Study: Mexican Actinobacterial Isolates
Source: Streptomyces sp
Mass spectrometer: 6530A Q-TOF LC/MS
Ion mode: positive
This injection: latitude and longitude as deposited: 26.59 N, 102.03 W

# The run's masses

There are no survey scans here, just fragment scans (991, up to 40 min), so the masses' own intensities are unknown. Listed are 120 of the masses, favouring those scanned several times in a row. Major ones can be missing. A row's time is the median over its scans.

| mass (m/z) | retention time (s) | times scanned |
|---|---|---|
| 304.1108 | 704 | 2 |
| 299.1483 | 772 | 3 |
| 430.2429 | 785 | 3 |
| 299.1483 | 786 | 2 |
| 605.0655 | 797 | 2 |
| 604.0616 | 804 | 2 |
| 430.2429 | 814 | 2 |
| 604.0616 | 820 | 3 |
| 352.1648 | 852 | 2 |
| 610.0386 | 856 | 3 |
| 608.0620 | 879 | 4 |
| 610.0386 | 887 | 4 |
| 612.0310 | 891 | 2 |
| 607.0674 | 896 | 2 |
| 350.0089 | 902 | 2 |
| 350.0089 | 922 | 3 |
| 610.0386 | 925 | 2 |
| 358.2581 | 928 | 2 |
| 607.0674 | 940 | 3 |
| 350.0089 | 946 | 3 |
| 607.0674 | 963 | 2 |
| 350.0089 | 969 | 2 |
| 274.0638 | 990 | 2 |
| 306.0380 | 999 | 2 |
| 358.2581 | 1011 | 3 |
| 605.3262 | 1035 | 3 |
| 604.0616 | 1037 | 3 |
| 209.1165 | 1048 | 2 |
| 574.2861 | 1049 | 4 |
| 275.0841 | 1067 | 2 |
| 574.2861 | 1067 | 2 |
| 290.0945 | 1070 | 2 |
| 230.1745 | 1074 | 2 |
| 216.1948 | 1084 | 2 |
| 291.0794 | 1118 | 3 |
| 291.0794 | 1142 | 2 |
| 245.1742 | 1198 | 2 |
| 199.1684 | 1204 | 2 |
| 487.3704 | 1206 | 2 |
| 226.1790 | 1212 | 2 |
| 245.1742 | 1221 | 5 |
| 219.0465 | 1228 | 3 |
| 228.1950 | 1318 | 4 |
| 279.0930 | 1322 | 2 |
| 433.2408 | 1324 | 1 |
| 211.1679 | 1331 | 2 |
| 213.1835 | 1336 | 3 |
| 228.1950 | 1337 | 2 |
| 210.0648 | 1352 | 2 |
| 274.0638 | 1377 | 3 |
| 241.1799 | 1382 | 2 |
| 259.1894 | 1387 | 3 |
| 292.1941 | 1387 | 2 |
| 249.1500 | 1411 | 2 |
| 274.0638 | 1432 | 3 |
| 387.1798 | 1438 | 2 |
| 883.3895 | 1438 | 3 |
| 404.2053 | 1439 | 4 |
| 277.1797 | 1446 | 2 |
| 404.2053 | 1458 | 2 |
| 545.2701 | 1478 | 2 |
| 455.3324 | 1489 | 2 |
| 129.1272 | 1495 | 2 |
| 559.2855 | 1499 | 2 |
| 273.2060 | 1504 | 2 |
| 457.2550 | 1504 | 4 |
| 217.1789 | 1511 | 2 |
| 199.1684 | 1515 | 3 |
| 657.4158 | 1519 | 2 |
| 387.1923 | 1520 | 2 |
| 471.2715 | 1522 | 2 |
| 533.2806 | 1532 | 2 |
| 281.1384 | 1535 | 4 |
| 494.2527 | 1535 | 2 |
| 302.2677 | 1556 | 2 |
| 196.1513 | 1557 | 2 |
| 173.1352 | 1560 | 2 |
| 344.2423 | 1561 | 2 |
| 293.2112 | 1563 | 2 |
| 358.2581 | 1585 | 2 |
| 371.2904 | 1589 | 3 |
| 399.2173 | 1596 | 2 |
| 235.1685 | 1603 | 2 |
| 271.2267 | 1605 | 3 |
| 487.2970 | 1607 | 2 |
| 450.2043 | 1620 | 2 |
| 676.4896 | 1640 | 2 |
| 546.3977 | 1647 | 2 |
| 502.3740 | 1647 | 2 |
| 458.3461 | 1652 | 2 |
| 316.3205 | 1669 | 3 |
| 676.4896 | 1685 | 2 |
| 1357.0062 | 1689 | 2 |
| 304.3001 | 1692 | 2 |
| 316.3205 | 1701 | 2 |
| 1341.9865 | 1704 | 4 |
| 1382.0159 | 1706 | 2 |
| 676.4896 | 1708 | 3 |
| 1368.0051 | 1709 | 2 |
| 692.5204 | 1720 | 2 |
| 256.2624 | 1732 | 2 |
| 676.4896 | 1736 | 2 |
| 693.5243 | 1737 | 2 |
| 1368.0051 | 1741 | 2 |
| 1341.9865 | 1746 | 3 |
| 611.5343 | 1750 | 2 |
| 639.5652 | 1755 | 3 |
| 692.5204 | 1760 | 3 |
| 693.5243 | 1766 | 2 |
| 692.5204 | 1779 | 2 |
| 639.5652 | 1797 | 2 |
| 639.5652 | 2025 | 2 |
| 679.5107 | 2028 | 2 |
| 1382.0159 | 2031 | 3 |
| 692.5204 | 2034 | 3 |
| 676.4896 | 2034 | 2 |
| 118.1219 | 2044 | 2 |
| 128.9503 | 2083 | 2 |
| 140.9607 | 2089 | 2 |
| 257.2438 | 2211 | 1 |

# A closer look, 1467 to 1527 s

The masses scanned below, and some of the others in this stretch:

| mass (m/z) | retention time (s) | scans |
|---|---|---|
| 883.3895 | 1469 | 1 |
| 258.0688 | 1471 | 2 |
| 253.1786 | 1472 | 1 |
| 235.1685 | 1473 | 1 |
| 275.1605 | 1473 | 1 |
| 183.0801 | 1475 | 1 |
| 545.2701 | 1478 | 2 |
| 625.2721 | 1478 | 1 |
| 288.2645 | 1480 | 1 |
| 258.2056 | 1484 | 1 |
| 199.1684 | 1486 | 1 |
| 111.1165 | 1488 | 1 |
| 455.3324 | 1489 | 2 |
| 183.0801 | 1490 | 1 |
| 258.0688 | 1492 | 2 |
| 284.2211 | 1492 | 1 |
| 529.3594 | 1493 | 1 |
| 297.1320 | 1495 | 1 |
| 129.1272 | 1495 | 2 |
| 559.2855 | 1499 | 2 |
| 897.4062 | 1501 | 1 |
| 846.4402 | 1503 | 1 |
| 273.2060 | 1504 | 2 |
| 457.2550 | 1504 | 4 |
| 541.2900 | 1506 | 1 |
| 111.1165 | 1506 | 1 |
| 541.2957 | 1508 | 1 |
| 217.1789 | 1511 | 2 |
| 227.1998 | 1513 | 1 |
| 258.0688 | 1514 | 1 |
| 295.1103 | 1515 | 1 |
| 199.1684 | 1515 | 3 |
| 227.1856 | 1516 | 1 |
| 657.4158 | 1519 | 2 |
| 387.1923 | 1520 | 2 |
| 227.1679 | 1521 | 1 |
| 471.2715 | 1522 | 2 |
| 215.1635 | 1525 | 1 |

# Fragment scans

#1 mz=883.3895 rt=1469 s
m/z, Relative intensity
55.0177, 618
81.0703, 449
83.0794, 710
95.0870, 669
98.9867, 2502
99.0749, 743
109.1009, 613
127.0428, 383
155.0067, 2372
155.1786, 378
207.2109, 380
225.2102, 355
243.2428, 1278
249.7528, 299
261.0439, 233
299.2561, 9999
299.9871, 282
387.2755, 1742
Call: By mass alone: 95.0870 C7H11+, 55.0177 C3H3O+.

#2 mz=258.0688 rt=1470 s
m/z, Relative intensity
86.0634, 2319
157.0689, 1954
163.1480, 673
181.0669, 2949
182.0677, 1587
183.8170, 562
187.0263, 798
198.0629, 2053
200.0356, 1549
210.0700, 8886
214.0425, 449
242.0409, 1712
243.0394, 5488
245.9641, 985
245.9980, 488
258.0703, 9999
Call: The ion is C13H12N3OS+. A better scan would help confirm this.

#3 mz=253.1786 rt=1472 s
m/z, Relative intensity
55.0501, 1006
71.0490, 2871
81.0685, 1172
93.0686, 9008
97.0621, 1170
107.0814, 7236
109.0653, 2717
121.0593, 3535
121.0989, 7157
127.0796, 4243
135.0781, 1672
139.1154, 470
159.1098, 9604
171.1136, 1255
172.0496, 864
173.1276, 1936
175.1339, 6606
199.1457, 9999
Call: The ion is C15H25O3+. A better scan would help confirm this. Some main peaks are unassigned, so the spectrum may be mixed.

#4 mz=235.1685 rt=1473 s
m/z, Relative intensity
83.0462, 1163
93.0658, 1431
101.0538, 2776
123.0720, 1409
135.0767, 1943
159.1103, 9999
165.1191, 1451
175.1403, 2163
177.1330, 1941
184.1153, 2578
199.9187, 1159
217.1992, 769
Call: Tentative composition C15H23O2+. A better scan would help confirm this. Some main peaks are unassigned, so the spectrum may be mixed.

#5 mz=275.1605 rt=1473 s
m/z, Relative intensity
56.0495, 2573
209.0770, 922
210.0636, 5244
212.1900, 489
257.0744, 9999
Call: Tentative composition C15H24NaO3+. Another ion of the same compound would help confirm this. Some main peaks are unassigned, so the spectrum may be mixed.

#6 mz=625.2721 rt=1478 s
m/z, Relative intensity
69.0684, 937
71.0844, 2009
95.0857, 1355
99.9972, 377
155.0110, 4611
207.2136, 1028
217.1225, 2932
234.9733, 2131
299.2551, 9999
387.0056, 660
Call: Candidate ion formulas, none certain: C27H45O16+ 0.49. By mass alone: 71.0844 C5H11+, 69.0684 C5H9+.

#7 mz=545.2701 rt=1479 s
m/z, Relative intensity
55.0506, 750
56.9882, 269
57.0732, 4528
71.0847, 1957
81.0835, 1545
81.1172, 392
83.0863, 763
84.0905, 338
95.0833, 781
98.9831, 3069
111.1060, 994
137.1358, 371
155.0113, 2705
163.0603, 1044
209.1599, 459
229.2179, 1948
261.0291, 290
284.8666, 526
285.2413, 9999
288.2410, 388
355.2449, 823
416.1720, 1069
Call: Tentatively the lipid LPI 14:0 (C23H45O12P, [M+H]+). Confidence 0.57.
Peak assignments: 71.0847 C5H11+; 83.0863 C6H11+; 98.9831 H4O4P+; 163.0603 C6H11O5+; 229.2179 C14H29O2+; 285.2413 C17H33O3+; 355.2449 C20H35O5+

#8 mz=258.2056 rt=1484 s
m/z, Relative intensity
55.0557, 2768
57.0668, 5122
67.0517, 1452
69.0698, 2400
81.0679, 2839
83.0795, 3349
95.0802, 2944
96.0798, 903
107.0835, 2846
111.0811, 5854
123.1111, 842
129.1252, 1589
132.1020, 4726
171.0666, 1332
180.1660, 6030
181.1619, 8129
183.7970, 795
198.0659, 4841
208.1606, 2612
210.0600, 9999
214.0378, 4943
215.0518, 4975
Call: By mass alone: 69.0698 C5H9+, 55.0557 C4H7+.

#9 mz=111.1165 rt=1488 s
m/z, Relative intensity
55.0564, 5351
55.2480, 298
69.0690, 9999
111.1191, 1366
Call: The ion is C8H15+. Confidence 1.00.
Peak assignments: 69.0690 C5H9+ (C3H6 lost)

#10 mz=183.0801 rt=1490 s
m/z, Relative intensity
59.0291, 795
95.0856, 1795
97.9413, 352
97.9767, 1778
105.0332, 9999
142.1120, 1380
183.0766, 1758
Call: Tentatively Benzophenone, O=C(c1ccccc1)c1ccccc1 (C13H10O, [M+H]+). Confidence 0.56.
Ranked candidates for C13H10O [M+H]+: Benzophenone, O=C(c1ccccc1)c1ccccc1, p=56%; none of these, p=44%
Peak assignments: 105.0332 C7H5O+ (C6H6 lost)

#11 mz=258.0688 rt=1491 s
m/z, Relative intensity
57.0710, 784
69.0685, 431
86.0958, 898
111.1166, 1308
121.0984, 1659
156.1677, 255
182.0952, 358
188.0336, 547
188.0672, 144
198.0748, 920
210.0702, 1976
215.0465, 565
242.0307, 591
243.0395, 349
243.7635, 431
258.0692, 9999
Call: By mass alone: 57.0710 C4H9+.

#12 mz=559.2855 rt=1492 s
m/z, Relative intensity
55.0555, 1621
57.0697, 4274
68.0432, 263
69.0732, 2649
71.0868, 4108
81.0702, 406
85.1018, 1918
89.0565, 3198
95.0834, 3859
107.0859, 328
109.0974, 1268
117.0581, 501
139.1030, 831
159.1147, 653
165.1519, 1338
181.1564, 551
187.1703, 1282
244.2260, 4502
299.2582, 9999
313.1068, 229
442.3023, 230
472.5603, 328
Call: Likely formula C24H47O12P ([M+H]+, ion C24H48O12P+). Confidence 0.89. Likely class: Glycerophospholipids. A better scan would help confirm this.
Peak assignments: 55.0555 C4H7+; 57.0697 C4H9+; 71.0868 C5H11+; 81.0702 C6H9+; 85.1018 C6H13+; 159.1147 C12H15+; 181.1564 C12H21O+; 187.1703 C11H23O2+; 299.2582 C18H35O3+

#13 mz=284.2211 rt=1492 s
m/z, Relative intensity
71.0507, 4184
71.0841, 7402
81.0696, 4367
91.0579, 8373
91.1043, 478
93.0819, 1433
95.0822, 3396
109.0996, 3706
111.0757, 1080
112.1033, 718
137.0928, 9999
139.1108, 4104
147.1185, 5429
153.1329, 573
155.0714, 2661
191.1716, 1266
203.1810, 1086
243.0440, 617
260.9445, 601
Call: Tentative composition C16H30NO3+. A better scan would help confirm this. Some main peaks are unassigned, so the spectrum may be mixed.

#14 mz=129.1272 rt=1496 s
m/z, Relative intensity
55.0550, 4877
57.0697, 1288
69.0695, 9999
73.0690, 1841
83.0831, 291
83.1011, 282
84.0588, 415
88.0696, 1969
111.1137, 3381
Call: The ion is C8H17O+. Confidence 0.99.
Peak assignments: 55.0550 C4H7+ (C4H10O lost); 57.0697 C4H9+ (C4H8O lost); 69.0695 C5H9+ (C3H8O lost)

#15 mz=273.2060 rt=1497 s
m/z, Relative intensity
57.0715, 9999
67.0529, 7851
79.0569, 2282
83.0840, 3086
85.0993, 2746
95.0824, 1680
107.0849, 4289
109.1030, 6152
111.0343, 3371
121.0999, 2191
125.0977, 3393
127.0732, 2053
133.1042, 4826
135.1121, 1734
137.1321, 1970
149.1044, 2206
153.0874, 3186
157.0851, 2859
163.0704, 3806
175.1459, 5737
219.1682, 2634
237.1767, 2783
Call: Tentative composition C15H29O4+. Confidence 0.78.
Ranked candidates for C15H28O4 [M+H]+: 15-hydroxy-4-oxopentadecanoic acid, O=C(O)CCC(=O)CCCCCCCCCCCO, p=18%; none of these, p=82%
Peak assignments: 57.0715 C4H9+; 67.0529 C5H7+; 83.0840 C6H11+; 85.0993 C6H13+; 107.0849 C8H11+; 121.0999 C9H13+; 125.0977 C8H13O+; 127.0732 C7H11O2+; 137.1321 C10H17+; 157.0851 C8H13O3+; 175.1459 C13H19+

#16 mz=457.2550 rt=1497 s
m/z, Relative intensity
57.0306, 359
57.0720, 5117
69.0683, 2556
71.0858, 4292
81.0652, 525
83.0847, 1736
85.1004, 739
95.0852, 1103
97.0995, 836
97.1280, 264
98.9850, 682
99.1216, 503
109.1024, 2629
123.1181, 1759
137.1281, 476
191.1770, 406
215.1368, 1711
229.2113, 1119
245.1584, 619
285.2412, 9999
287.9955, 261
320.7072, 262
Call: Tentatively the lipid LPG 14:0 (C20H41O9P, [M+H]+). Confidence 0.64.
Peak assignments: 69.0683 C5H9+; 71.0858 C5H11+; 83.0847 C6H11+; 85.1004 C6H13+; 95.0852 C7H11+; 97.0995 C7H13+; 98.9850 H4O4P+; 109.1024 C8H13+; 123.1181 C9H15+; 191.1770 C14H23+; 285.2412 C17H33O3+

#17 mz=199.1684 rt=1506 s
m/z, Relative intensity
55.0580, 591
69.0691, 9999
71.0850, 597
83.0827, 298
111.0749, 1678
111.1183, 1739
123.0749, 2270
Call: The ion is C12H23O2+. Confidence 1.00.
Peak assignments: 69.0691 C5H9+; 71.0850 C5H11+; 111.1183 C8H15+ (C4H8O2 lost)

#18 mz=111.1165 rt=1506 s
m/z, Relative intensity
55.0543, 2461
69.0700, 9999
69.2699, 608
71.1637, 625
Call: The ion is C8H15+. Confidence 1.00.
Peak assignments: 55.0543 C4H7+ (C4H8 lost); 69.0700 C5H9+ (C3H6 lost)

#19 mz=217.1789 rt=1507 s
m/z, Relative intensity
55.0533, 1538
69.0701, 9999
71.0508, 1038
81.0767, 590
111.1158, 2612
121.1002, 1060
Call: Likely formula C12H24O3 ([M+H]+, ion C12H25O3+). Confidence 0.93.
Ranked candidates for C12H24O3 [M+H]+: CC(C)C(=O)OCC(C)(C)C(O)C(C)C, p=28%; (1-hydroxy-2,2,4-trimethylpentan-3-yl) 2-methylpropanoate, CC(C)C(=O)OC(C(C)C)C(C)(C)CO, p=7%; 3-hydroxy-2,4,4-trimethylpentyl 2-methylpropanoate, CC(C)C(=O)OCC(C)C(O)C(C)(C)C, p=3%; CC(C)C(=O)OC(C(C)CO)C(C)(C)C, p=3%; none of these, p=59%
Peak assignments: 55.0533 C4H7+; 69.0701 C5H9+; 71.0508 C4H7O+; 111.1158 C8H15+; 121.1002 C9H13+

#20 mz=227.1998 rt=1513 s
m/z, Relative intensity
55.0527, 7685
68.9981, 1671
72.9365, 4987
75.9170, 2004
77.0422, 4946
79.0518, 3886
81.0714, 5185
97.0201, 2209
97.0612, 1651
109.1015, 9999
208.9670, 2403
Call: Tentative composition C14H27O2+.

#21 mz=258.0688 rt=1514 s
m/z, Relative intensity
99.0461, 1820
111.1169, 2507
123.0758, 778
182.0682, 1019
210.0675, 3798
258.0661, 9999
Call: Tentative composition C13H12N3OS+. Another ion of the same compound would help confirm this.

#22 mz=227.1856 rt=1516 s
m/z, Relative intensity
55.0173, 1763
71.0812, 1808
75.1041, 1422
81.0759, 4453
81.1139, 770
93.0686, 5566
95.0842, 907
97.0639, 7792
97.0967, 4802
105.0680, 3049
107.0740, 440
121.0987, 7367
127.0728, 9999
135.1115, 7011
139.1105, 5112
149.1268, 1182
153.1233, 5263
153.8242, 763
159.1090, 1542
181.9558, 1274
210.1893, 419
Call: Not annotated.

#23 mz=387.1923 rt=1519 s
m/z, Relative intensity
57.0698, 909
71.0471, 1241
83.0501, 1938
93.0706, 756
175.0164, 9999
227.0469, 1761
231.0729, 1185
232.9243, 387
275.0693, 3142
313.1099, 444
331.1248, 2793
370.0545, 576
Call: Tentative composition C21H27N2O5+. Confidence 0.75.
Peak assignments: 57.0698 C4H9+; 83.0501 C5H7O+; 93.0706 C7H9+; 227.0469 C12H7N2O3+; 313.1099 C18H17O5+ (C3H10N2 lost); 331.1248 C17H19N2O5+ (C4H8 lost)

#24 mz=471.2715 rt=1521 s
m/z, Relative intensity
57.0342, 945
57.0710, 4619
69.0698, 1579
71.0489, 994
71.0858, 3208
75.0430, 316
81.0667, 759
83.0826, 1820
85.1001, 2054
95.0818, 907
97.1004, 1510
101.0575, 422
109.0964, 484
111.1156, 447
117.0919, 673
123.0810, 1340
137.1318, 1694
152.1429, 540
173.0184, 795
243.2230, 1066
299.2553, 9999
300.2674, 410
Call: Likely the lipid LPG 15:0 (C21H43O9P, [M+H]+). Confidence 0.78.
Peak assignments: 57.0342 C3H5O+; 57.0710 C4H9+; 69.0698 C5H9+; 71.0489 C4H7O+; 71.0858 C5H11+; 85.1001 C6H13+; 97.1004 C7H13+; 111.1156 C8H15+; 117.0919 C6H13O2+; 123.0810 C8H11O+; 137.1318 C10H17+; 299.2553 C18H35O3+

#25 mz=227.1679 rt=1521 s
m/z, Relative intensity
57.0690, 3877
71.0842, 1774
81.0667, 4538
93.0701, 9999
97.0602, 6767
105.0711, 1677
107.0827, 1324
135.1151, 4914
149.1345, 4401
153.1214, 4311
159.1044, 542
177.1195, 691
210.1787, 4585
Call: No confident match or formula.

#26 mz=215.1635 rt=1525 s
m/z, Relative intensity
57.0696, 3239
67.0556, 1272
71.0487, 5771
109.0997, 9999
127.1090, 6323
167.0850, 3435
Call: The ion is C12H23O3+. Confidence 0.96.
Peak assignments: 57.0696 C4H9+; 67.0556 C5H7+; 71.0487 C4H7O+; 109.0997 C8H13+

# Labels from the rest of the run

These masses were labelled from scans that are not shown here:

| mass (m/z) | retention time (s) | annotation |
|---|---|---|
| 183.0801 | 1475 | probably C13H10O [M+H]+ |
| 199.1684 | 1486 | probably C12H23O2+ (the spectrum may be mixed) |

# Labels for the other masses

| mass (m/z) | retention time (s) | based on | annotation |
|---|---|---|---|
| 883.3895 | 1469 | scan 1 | unassigned |
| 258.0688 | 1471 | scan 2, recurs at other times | probably C13H12N3OS+ (perhaps background, or a peak's tail) |
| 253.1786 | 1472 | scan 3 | probably C15H25O3+ (the spectrum may be mixed) |
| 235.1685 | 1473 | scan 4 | tentatively C15H23O2+ (the spectrum may be mixed) |
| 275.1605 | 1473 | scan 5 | tentatively C15H24NaO3+ (the spectrum may be mixed) |
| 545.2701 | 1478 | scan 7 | tentatively LPI 14:0, C23H45O12P [M+H]+ |
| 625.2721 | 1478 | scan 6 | unassigned |
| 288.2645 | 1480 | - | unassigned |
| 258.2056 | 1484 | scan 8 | unassigned |
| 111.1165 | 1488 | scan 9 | C8H15+ |
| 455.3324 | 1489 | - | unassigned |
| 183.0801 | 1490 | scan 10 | tentatively Benzophenone, C13H10O [M+H]+, usually a lab contaminant |
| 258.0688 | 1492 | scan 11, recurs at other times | unassigned (perhaps background, or a peak's tail) |
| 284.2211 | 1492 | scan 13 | tentatively C16H30NO3+ (the spectrum may be mixed) |
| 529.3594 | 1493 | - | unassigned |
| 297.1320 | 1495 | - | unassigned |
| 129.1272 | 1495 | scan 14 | C8H17O+ |
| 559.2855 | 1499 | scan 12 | probably C24H47O12P [M+H]+ |
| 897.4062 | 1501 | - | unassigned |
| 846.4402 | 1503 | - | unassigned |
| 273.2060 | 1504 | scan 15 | tentatively C15H29O4+ |
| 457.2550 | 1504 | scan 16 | tentatively LPG 14:0, C20H41O9P [M+H]+ |
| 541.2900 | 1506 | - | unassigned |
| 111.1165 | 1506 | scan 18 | C8H15+ |
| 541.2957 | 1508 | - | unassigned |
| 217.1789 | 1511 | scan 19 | probably C12H24O3 [M+H]+ |
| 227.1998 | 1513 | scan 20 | tentatively C14H27O2+ |
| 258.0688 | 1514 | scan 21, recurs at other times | tentatively C13H12N3OS+ (perhaps background, or a peak's tail) |
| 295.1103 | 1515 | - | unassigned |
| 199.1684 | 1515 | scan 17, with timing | probably [M+H-H2O]+ of the molecule that gives 217.1789 (C12H24O3) |
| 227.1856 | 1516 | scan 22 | unassigned |
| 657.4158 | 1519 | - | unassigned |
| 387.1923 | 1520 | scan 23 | tentatively C21H27N2O5+ |
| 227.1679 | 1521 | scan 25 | unassigned |
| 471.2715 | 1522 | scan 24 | likely LPG 15:0, C21H43O9P [M+H]+ |
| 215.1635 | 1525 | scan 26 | C12H23O3+ |

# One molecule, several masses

- At 1511 s, 2 masses probably come from one molecule, C12H24O3: 217.1789 [M+H]+ and 199.1684 [M+H-H2O]+.